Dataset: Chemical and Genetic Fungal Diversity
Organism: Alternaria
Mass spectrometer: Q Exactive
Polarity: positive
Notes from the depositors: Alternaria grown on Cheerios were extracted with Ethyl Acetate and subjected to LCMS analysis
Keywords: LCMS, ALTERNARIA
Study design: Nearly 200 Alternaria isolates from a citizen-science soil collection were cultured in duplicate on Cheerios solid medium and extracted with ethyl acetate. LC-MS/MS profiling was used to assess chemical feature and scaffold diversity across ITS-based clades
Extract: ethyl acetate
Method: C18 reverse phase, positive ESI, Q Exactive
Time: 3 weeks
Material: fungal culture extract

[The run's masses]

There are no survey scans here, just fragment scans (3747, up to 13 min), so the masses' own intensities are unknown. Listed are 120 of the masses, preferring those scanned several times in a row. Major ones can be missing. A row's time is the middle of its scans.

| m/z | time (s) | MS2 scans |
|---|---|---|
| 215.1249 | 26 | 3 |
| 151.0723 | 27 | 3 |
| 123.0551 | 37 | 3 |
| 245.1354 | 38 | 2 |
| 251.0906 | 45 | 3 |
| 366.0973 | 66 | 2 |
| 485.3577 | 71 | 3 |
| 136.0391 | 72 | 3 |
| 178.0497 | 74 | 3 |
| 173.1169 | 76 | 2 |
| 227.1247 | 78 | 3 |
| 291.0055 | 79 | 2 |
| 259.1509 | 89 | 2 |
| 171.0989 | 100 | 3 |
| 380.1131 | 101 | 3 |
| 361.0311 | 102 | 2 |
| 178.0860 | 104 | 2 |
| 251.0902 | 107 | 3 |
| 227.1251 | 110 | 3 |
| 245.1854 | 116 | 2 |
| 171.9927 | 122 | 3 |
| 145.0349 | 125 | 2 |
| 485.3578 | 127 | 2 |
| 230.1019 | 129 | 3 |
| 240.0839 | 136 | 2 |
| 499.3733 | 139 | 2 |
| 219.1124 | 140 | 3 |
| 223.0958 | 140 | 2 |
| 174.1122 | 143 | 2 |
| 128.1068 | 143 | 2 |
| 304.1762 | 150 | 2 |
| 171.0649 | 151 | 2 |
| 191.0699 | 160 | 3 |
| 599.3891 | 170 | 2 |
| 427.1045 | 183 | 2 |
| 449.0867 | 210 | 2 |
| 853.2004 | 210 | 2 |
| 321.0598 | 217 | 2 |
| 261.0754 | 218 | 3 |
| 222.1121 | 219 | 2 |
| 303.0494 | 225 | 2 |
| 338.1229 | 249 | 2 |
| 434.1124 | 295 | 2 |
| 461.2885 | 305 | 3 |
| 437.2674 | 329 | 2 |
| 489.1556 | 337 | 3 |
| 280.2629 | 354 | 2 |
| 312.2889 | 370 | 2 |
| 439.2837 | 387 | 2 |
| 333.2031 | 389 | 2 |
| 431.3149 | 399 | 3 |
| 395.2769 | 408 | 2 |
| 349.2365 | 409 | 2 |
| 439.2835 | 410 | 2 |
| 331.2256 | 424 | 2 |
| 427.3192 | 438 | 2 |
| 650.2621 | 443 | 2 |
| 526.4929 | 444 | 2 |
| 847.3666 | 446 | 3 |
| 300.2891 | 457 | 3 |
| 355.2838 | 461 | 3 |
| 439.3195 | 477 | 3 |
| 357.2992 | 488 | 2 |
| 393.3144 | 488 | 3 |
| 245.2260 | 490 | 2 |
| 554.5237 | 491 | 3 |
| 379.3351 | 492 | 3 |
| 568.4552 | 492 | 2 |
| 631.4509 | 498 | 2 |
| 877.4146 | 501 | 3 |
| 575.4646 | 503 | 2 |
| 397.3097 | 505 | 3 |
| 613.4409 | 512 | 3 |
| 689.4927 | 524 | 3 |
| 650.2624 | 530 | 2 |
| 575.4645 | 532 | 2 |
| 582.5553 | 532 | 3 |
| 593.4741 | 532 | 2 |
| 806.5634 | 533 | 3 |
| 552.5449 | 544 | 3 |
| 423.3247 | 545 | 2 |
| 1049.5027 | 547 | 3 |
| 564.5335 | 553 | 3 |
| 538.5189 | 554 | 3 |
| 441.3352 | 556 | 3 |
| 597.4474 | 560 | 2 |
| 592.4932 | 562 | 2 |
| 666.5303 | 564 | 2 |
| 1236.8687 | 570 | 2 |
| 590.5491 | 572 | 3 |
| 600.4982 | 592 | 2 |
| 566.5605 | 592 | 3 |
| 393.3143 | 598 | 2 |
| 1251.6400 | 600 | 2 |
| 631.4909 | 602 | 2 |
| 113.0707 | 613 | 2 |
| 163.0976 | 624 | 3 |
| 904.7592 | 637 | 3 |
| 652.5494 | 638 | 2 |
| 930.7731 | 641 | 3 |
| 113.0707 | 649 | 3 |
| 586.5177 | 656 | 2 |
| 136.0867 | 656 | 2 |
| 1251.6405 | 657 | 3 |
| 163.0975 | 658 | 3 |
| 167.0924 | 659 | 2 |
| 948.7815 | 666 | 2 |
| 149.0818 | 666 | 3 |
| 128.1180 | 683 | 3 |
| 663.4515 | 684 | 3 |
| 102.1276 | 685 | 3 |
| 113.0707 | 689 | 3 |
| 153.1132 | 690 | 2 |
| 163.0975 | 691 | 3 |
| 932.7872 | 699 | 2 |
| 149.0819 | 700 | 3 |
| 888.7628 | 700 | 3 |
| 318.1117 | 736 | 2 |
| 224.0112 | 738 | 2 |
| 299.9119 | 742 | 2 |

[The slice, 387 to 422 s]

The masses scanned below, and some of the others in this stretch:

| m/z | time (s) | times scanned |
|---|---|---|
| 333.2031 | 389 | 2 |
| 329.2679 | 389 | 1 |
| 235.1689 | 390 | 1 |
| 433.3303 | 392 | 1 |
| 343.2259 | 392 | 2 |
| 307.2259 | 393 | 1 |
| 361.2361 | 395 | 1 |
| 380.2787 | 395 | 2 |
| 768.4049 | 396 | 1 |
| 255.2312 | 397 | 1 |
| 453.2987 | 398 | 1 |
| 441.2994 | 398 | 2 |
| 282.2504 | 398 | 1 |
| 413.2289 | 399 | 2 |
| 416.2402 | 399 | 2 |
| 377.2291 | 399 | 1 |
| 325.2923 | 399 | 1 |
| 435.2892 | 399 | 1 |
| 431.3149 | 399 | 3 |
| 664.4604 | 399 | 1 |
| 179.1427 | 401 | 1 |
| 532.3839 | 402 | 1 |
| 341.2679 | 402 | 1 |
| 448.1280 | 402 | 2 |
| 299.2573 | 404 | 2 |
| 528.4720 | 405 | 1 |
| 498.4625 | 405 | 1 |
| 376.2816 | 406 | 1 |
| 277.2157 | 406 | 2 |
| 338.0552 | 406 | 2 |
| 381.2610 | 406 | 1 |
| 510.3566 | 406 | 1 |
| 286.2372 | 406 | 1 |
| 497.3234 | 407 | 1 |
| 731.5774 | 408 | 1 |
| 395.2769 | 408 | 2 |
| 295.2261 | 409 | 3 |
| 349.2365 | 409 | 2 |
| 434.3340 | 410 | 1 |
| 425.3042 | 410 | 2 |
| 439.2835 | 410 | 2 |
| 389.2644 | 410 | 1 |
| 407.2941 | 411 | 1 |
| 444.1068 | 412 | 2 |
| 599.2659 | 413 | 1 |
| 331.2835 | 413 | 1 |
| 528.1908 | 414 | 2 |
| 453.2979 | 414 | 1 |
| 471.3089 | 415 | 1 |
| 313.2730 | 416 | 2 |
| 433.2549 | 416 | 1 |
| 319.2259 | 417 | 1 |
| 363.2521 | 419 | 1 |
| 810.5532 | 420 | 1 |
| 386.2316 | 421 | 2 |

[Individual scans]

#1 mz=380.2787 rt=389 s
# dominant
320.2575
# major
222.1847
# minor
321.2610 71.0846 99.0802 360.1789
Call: The ion is C22H38NO4+.
Annotated peaks:
  m/z 320.2575 C20H34NO2+ (loss of C2H4O2)
  m/z 222.1847 C14H24NO+
  m/z 99.0802 C6H11O+
  m/z 71.0846 C5H11+

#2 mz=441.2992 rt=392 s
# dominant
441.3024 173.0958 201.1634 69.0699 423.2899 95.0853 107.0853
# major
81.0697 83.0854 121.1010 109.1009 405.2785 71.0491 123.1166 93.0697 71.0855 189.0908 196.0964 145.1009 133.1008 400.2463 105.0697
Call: Mass differences fit H2O to 423.2899, 2 H2O to 405.2785. Low-mass fragments fit 145.1009 C11H13+, 133.1008 C10H13+, 123.1166 C9H15+, 109.1009 C8H13+, 107.0853 C8H11+, 105.0697 C8H9+, 95.0853 C7H11+, 93.0697 C7H9+, 83.0854 C6H11+, 81.0697 C6H9+, 71.0855 C5H11+, 71.0491 C4H7O+, 69.0699 C5H9+. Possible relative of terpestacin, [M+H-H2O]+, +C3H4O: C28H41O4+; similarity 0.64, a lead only.

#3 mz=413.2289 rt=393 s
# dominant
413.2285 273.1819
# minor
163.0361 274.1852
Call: [M+Na]+ of C23H34O5; a weak lead is Tricycloalternarene D, CC(=O)COC(C)CCCC(C)C1=CCC2(C)OC3=C(CC12)C(=O)C(O)CC3 or something close to it.
Possible structures for C23H34O5 [M+Na]+ (probability):
  Tricycloalternarene D, CC(=O)COC(C)CCCC(C)C1=CCC2(C)OC3=C(CC12)C(=O)C(O)CC3 0.42
  CC(=O)OCC(C)CCCC(C)C1=CCC2(C)OC3=C(CC12)C(=O)C(O)CC3 0.10
  not listed 0.48
Annotated peaks:
  m/z 413.2285 C23H34NaO5+ precursor
  m/z 273.1819 C16H26NaO2+
  m/z 163.0361 C7H8NaO3+

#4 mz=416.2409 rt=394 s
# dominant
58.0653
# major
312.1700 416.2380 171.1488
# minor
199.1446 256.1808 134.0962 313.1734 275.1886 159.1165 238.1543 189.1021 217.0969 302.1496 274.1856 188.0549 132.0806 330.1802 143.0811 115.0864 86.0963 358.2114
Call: Best ion formula, uncertain: C24H34NO5+. A better scan would help confirm this.

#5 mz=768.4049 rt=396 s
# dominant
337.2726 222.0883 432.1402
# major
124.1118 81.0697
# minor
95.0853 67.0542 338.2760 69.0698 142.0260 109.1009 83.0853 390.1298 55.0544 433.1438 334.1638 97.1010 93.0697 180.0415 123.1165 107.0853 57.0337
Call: Low-mass fragments fit 124.1118 C8H14N+, 123.1165 C9H15+, 109.1009 C8H13+, 107.0853 C8H11+, 97.1010 C7H13+, 95.0853 C7H11+, 93.0697 C7H9+, 83.0853 C6H11+, 81.0697 C6H9+, 69.0698 C5H9+, 67.0542 C5H7+, 57.0337 C3H5O+, 55.0544 C4H7+.

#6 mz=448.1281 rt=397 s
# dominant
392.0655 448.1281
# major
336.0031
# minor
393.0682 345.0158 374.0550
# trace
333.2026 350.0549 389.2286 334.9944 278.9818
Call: Likely metal adduct ion.

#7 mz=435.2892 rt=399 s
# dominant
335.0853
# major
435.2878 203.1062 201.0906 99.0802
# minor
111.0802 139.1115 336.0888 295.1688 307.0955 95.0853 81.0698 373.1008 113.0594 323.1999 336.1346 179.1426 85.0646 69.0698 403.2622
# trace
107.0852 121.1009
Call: Best ion formula, uncertain: C29H39O3+. This ion alone may not settle the call.
Annotated peaks:
  m/z 435.2878 C29H39O3+ precursor
  m/z 403.2622 C28H35O2+ (loss of CH4O)
  m/z 323.1999 C22H27O2+
  m/z 295.1688 C20H23O2+
  m/z 203.1062 C13H15O2+
  m/z 201.0906 C13H13O2+
  m/z 179.1426 C12H19O+
  m/z 139.1115 C9H15O+
  m/z 113.0594 C6H9O2+
  m/z 111.0802 C7H11O+
  m/z 107.0852 C8H11+
  m/z 99.0802 C6H11O+
  m/z 95.0853 C7H11+
  m/z 85.0646 C5H9O+
  m/z 81.0698 C6H9+
  m/z 69.0698 C5H9+

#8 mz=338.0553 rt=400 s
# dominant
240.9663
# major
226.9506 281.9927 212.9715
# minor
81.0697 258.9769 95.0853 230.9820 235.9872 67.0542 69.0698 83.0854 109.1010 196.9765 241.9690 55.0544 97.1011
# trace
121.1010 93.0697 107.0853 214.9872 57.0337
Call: Likely inorganic or metal-containing ion. A better scan would help confirm this.

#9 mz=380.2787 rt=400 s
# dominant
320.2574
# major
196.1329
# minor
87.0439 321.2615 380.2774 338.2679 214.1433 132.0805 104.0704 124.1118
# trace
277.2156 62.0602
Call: C22H38NO4+; most likely C22H37NO4 as [M+H]+. No structure assigned.
Possible structures for C22H37NO4 [M+H]+ (probability):
  CCCCCC=CC=CC(=O)CCCCCCCC(=O)NCCOC(C)=O (in silico) 0.13
  not listed 0.87
Annotated peaks:
  m/z 380.2774 C22H38NO4+ precursor
  m/z 338.2679 C20H36NO3+ (loss of C2H2O)
  m/z 320.2574 C20H34NO2+ (loss of C2H4O2)
  m/z 277.2156 C18H29O2+
  m/z 214.1433 C11H20NO3+
  m/z 196.1329 C11H18NO2+
  m/z 132.0805 C9H10N+
  m/z 124.1118 C8H14N+
  m/z 104.0704 C4H10NO2+
  m/z 87.0439 C4H7O2+
  m/z 62.0602 C2H8NO+

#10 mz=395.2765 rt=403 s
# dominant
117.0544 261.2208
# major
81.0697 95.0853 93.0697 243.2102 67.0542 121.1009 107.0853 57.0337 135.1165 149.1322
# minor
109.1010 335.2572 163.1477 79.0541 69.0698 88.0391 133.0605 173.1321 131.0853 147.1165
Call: C23H39O5+; most likely C23H38O5 as [M+H]+. No structure assigned. Likely class: Glycerolipids.
Annotated peaks:
  m/z 335.2572 C21H35O3+ (loss of C2H4O2)
  m/z 261.2208 C18H29O+
  m/z 243.2102 C18H27+
  m/z 173.1321 C13H17+
  m/z 163.1477 C12H19+
  m/z 149.1322 C11H17+
  m/z 147.1165 C11H15+
  m/z 135.1165 C10H15+
  m/z 131.0853 C10H11+
  m/z 117.0544 C5H9O3+
  m/z 109.1010 C8H13+
  m/z 107.0853 C8H11+
  m/z 95.0853 C7H11+
  m/z 93.0697 C7H9+
  m/z 81.0697 C6H9+
  m/z 79.0541 C6H7+
  m/z 69.0698 C5H9+
  m/z 67.0542 C5H7+
  m/z 57.0337 C3H5O+

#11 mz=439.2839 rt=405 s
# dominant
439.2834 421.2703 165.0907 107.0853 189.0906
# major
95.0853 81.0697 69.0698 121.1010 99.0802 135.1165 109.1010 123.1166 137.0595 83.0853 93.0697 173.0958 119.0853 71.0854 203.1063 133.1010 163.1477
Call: The ion is C28H39O4+.
Annotated peaks:
  m/z 439.2834 C28H39O4+ precursor
  m/z 203.1063 C13H15O2+
  m/z 189.0906 C12H13O2+
  m/z 173.0958 C12H13O+
  m/z 165.0907 C10H13O2+
  m/z 163.1477 C12H19+
  m/z 137.0595 C8H9O2+
  m/z 135.1165 C10H15+
  m/z 133.1010 C10H13+
  m/z 123.1166 C9H15+
  m/z 119.0853 C9H11+
  m/z 109.1010 C8H13+
  m/z 107.0853 C8H11+
  m/z 99.0802 C6H11O+
  m/z 95.0853 C7H11+
  m/z 93.0697 C7H9+
  m/z 83.0853 C6H11+
  m/z 81.0697 C6H9+
  m/z 71.0854 C5H11+
  m/z 69.0698 C5H9+

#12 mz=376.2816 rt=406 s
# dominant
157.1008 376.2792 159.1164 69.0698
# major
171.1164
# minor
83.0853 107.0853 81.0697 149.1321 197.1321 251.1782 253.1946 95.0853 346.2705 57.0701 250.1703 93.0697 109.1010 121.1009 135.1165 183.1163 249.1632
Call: Mass differences fit CH2O to 346.2705. Low-mass fragments fit 171.1164 C13H15+, 159.1164 C12H15+, 157.1008 C12H13+, 149.1321 C11H17+, 135.1165 C10H15+, 109.1010 C8H13+, 107.0853 C8H11+, 95.0853 C7H11+, 93.0697 C7H9+, 83.0853 C6H11+, 81.0697 C6H9+, 69.0698 C5H9+, 57.0701 C4H9+.

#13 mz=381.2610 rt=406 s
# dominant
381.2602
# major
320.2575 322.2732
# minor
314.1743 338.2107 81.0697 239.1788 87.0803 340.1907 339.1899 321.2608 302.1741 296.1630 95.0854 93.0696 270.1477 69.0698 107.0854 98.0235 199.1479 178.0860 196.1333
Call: Low-mass fragments fit 107.0854 C8H11+, 98.0235 C4H4NO2+, 95.0854 C7H11+, 93.0696 C7H9+, 87.0803 C5H11O+, 81.0697 C6H9+, 69.0698 C5H9+.

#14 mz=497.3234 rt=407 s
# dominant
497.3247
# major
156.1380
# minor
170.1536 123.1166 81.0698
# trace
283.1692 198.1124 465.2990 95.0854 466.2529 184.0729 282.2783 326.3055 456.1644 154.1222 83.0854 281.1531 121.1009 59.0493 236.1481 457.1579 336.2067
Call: Low-mass fragments fit 170.1536 C10H20NO+, 156.1380 C9H18NO+, 154.1222 C9H16NO+, 123.1166 C9H15+, 95.0854 C7H11+, 83.0854 C6H11+, 81.0698 C6H9+, 59.0493 C3H7O+.

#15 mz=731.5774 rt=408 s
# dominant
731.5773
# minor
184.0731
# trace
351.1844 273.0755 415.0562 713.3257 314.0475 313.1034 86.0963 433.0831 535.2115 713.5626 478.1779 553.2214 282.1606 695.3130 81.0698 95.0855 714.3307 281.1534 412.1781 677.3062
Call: Low-mass fragments fit 95.0855 C7H11+, 86.0963 C5H12N+, 81.0698 C6H9+.

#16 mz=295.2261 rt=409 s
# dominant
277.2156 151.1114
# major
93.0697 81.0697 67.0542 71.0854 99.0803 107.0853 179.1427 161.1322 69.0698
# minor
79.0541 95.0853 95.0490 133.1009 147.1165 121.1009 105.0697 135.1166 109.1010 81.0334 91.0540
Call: Tentatively the lipid FA 18:3;O (C18H30O3, [M+H]+).
Annotated peaks:
  m/z 277.2156 C18H29O2+ (loss of H2O)
  m/z 179.1427 C12H19O+
  m/z 161.1322 C12H17+
  m/z 151.1114 C10H15O+
  m/z 147.1165 C11H15+
  m/z 135.1166 C10H15+
  m/z 133.1009 C10H13+
  m/z 109.1010 C8H13+
  m/z 107.0853 C8H11+
  m/z 105.0697 C8H9+
  m/z 99.0803 C6H11O+
  m/z 95.0853 C7H11+
  m/z 95.0490 C6H7O+
  m/z 93.0697 C7H9+
  m/z 91.0540 C7H7+
  m/z 81.0697 C6H9+
  m/z 81.0334 C5H5O+
  m/z 79.0541 C6H7+
  m/z 71.0854 C5H11+
  m/z 69.0698 C5H9+
  m/z 67.0542 C5H7+

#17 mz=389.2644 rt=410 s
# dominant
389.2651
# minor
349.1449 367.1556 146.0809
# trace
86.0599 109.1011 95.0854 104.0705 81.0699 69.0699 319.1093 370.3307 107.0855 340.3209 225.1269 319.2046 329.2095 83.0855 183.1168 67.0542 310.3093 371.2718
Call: Best ion formula, uncertain: C22H38NaO4+. This ion alone may not settle the call.

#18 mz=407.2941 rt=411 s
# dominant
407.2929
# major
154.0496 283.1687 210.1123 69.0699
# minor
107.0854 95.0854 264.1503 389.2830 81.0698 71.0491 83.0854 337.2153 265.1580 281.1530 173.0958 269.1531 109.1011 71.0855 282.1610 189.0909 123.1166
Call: C28H39O2+; most likely C28H38O2 as [M+H]+. No structure assigned.
Annotated peaks:
  m/z 407.2929 C28H39O2+ precursor
  m/z 389.2830 C28H37O+ (loss of H2O)
  m/z 337.2153 C23H29O2+ (loss of C5H10)
  m/z 283.1687 C19H23O2+
  m/z 282.1610 C19H22O2+•
  m/z 281.1530 C19H21O2+
  m/z 269.1531 C18H21O2+
  m/z 265.1580 C19H21O+
  m/z 264.1503 C19H20O+•
  m/z 189.0909 C12H13O2+
  m/z 173.0958 C12H13O+
  m/z 123.1166 C9H15+
  m/z 109.1011 C8H13+
  m/z 107.0854 C8H11+
  m/z 95.0854 C7H11+
  m/z 83.0854 C6H11+
  m/z 81.0698 C6H9+
  m/z 71.0855 C5H11+
  m/z 71.0491 C4H7O+
  m/z 69.0699 C5H9+

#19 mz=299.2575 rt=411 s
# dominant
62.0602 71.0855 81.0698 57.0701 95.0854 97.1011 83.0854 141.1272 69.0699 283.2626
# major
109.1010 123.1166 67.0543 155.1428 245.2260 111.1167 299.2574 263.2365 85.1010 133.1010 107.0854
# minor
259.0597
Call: C18H35O3+; most likely C18H34O3 as [M+H]+. No structure assigned. Likely class: Fatty Acyls.
Possible structures for C18H34O3 [M+H]+ (probability):
  9-Oxooctadecanoic acid, CCCCCCCCCC(=O)CCCCCCCC(=O)O 0.46
  10-Oxooctadecanoic acid, CCCCCCCCC(=O)CCCCCCCCC(=O)O 0.05
  FA 18:1+1O, CCCCCCCCC1OC1CCCCCCCC(=O)O 0.04
  not listed 0.45
Annotated peaks:
  m/z 299.2574 C18H35O3+ precursor
  m/z 263.2365 C18H31O+ (loss of 2 H2O)
  m/z 245.2260 C18H29+ (loss of 3 H2O)
  m/z 155.1428 C10H19O+
  m/z 141.1272 C9H17O+
  m/z 133.1010 C10H13+
  m/z 123.1166 C9H15+
  m/z 111.1167 C8H15+
  m/z 109.1010 C8H13+
  m/z 107.0854 C8H11+
  m/z 97.1011 C7H13+
  m/z 95.0854 C7H11+
  m/z 85.1010 C6H13+
  m/z 83.0854 C6H11+
  m/z 81.0698 C6H9+
  m/z 71.0855 C5H11+
  m/z 69.0699 C5H9+
  m/z 67.0543 C5H7+
  m/z 57.0701 C4H9+

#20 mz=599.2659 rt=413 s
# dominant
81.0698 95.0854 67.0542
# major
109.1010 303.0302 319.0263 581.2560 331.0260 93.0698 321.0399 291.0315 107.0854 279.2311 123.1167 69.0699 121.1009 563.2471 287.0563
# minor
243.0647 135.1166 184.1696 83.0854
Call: Mass differences fit H2O to 581.2560. Low-mass fragments fit 135.1166 C10H15+, 123.1167 C9H15+, 109.1010 C8H13+, 107.0854 C8H11+, 95.0854 C7H11+, 93.0698 C7H9+, 83.0854 C6H11+, 81.0698 C6H9+, 69.0699 C5H9+, 67.0542 C5H7+. Formula candidates: C24H43N2O15+, score 0.46.

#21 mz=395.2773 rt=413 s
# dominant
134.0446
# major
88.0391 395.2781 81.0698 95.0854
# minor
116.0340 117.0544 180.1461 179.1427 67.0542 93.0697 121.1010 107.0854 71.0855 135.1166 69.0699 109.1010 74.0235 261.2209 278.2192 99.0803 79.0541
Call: Best ion formula, uncertain: C21H40NaO5+.
Annotated peaks:
  m/z 395.2781 C21H40NaO5+ precursor
  m/z 261.2209 C18H29O+
  m/z 179.1427 C12H19O+
  m/z 135.1166 C10H15+
  m/z 117.0544 C5H9O3+
  m/z 109.1010 C8H13+
  m/z 107.0854 C8H11+
  m/z 99.0803 C6H11O+
  m/z 95.0854 C7H11+
  m/z 93.0697 C7H9+
  m/z 81.0698 C6H9+
  m/z 79.0541 C6H7+
  m/z 71.0855 C5H11+
  m/z 69.0699 C5H9+
  m/z 67.0542 C5H7+

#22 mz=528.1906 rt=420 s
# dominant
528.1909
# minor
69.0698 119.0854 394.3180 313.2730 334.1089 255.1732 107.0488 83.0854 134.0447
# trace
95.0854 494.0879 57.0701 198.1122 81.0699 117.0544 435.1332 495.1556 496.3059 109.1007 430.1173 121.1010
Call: Tentatively Adavivint, CC(C)CC(=O)Nc1cncc(-c2ccc3[nH]nc(-c4nc5c(-c6cccc(F)c6)cncc5[nH]4)c3c2)c1 (C29H24FN7O, [M+Na]+).
Possible structures for C29H24FN7O [M+Na]+ (probability):
  Adavivint, CC(C)CC(=O)Nc1cncc(-c2ccc3[nH]nc(-c4nc5c(-c6cccc(F)c6)cncc5[nH]4)c3c2)c1 0.58
  not listed 0.42
Annotated peaks:
  m/z 528.1909 C29H24FN7NaO+ precursor
  m/z 430.1173 C23H14FN7Na+ (loss of C6H10O)
  m/z 119.0854 C9H11+
  m/z 109.1007 C8H13+
  m/z 107.0488 C7H7O+
  m/z 95.0854 C7H11+
  m/z 83.0854 C6H11+
  m/z 81.0699 C6H9+
  m/z 69.0698 C5H9+
  m/z 57.0701 C4H9+

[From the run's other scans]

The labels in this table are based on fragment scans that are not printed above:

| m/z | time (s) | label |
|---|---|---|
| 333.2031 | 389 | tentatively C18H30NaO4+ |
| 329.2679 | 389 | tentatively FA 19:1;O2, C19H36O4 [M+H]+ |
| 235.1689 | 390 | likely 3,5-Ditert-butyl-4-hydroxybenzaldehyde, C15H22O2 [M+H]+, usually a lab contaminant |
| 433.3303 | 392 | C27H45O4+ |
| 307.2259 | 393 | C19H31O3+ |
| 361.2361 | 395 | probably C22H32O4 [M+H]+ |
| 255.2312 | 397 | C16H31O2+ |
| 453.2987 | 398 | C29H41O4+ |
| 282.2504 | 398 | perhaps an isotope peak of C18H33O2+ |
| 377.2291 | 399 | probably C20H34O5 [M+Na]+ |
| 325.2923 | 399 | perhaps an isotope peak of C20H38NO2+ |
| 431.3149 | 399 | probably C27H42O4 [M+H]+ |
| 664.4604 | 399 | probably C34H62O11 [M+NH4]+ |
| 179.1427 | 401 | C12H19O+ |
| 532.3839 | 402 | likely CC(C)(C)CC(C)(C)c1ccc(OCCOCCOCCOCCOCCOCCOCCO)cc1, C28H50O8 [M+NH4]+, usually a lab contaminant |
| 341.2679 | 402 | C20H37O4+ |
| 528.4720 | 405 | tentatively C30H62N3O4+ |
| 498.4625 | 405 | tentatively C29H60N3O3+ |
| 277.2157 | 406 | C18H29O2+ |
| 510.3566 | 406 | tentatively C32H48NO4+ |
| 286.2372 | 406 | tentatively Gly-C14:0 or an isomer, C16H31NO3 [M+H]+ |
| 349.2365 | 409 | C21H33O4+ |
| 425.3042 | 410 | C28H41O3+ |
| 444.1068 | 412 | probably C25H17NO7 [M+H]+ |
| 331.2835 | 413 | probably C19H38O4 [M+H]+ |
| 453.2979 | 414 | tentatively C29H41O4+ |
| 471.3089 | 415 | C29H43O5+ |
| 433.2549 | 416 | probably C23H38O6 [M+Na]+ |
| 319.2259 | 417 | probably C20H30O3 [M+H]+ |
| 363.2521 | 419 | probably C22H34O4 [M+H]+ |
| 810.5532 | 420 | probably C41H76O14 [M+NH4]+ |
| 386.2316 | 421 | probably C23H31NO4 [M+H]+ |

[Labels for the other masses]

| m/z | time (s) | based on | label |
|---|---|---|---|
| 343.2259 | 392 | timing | probably [M+H-H2O]+ of the molecule that gives 361.2361 (C22H32O4) |
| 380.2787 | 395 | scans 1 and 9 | probably C22H37NO4 [M+H]+ |
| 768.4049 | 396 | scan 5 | unknown |
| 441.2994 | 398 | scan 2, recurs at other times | unknown (perhaps background, or a peak's tail) |
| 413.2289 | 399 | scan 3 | tentatively Tricycloalternarene D or an isomer, C23H34O5 [M+Na]+ |
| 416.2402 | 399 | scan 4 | tentatively C24H34NO5+ |
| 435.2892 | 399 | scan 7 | tentatively C29H39O3+ |
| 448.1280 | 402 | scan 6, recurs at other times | probably a metal adduct ion (perhaps background, or a peak's tail) |
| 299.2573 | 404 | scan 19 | probably C18H34O3 [M+H]+ |
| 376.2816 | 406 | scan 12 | unknown |
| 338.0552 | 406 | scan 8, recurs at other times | probably an inorganic or metal-containing ion (perhaps background, or a peak's tail) |
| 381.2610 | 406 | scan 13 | unknown |
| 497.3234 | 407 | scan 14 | unknown |
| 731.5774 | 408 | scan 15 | unknown |
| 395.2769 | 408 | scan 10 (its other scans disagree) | probably C23H38O5 [M+H]+ |
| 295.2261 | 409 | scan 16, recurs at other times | tentatively FA 18:3;O, C18H30O3 [M+H]+ (perhaps background, or a peak's tail) |
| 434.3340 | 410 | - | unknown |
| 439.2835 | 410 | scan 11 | C28H39O4+ |
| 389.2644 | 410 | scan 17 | tentatively C22H38NaO4+ |
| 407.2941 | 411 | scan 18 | probably C28H38O2 [M+H]+ |
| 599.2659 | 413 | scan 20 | unknown |
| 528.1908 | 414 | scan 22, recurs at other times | tentatively Adavivint, C29H24FN7O [M+Na]+ (perhaps background, or a peak's tail) |
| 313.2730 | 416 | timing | probably [M+H-H2O]+ of the molecule that gives 331.2835 (C19H38O4) |

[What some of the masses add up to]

- At 395 s, 2 masses probably come from one molecule, C22H32O4: 361.2361 [M+H]+ and 343.2259 [M+H-H2O]+.
- At 413 s, 2 masses probably come from one molecule, C19H38O4: 331.2835 [M+H]+ and 313.2730 [M+H-H2O]+.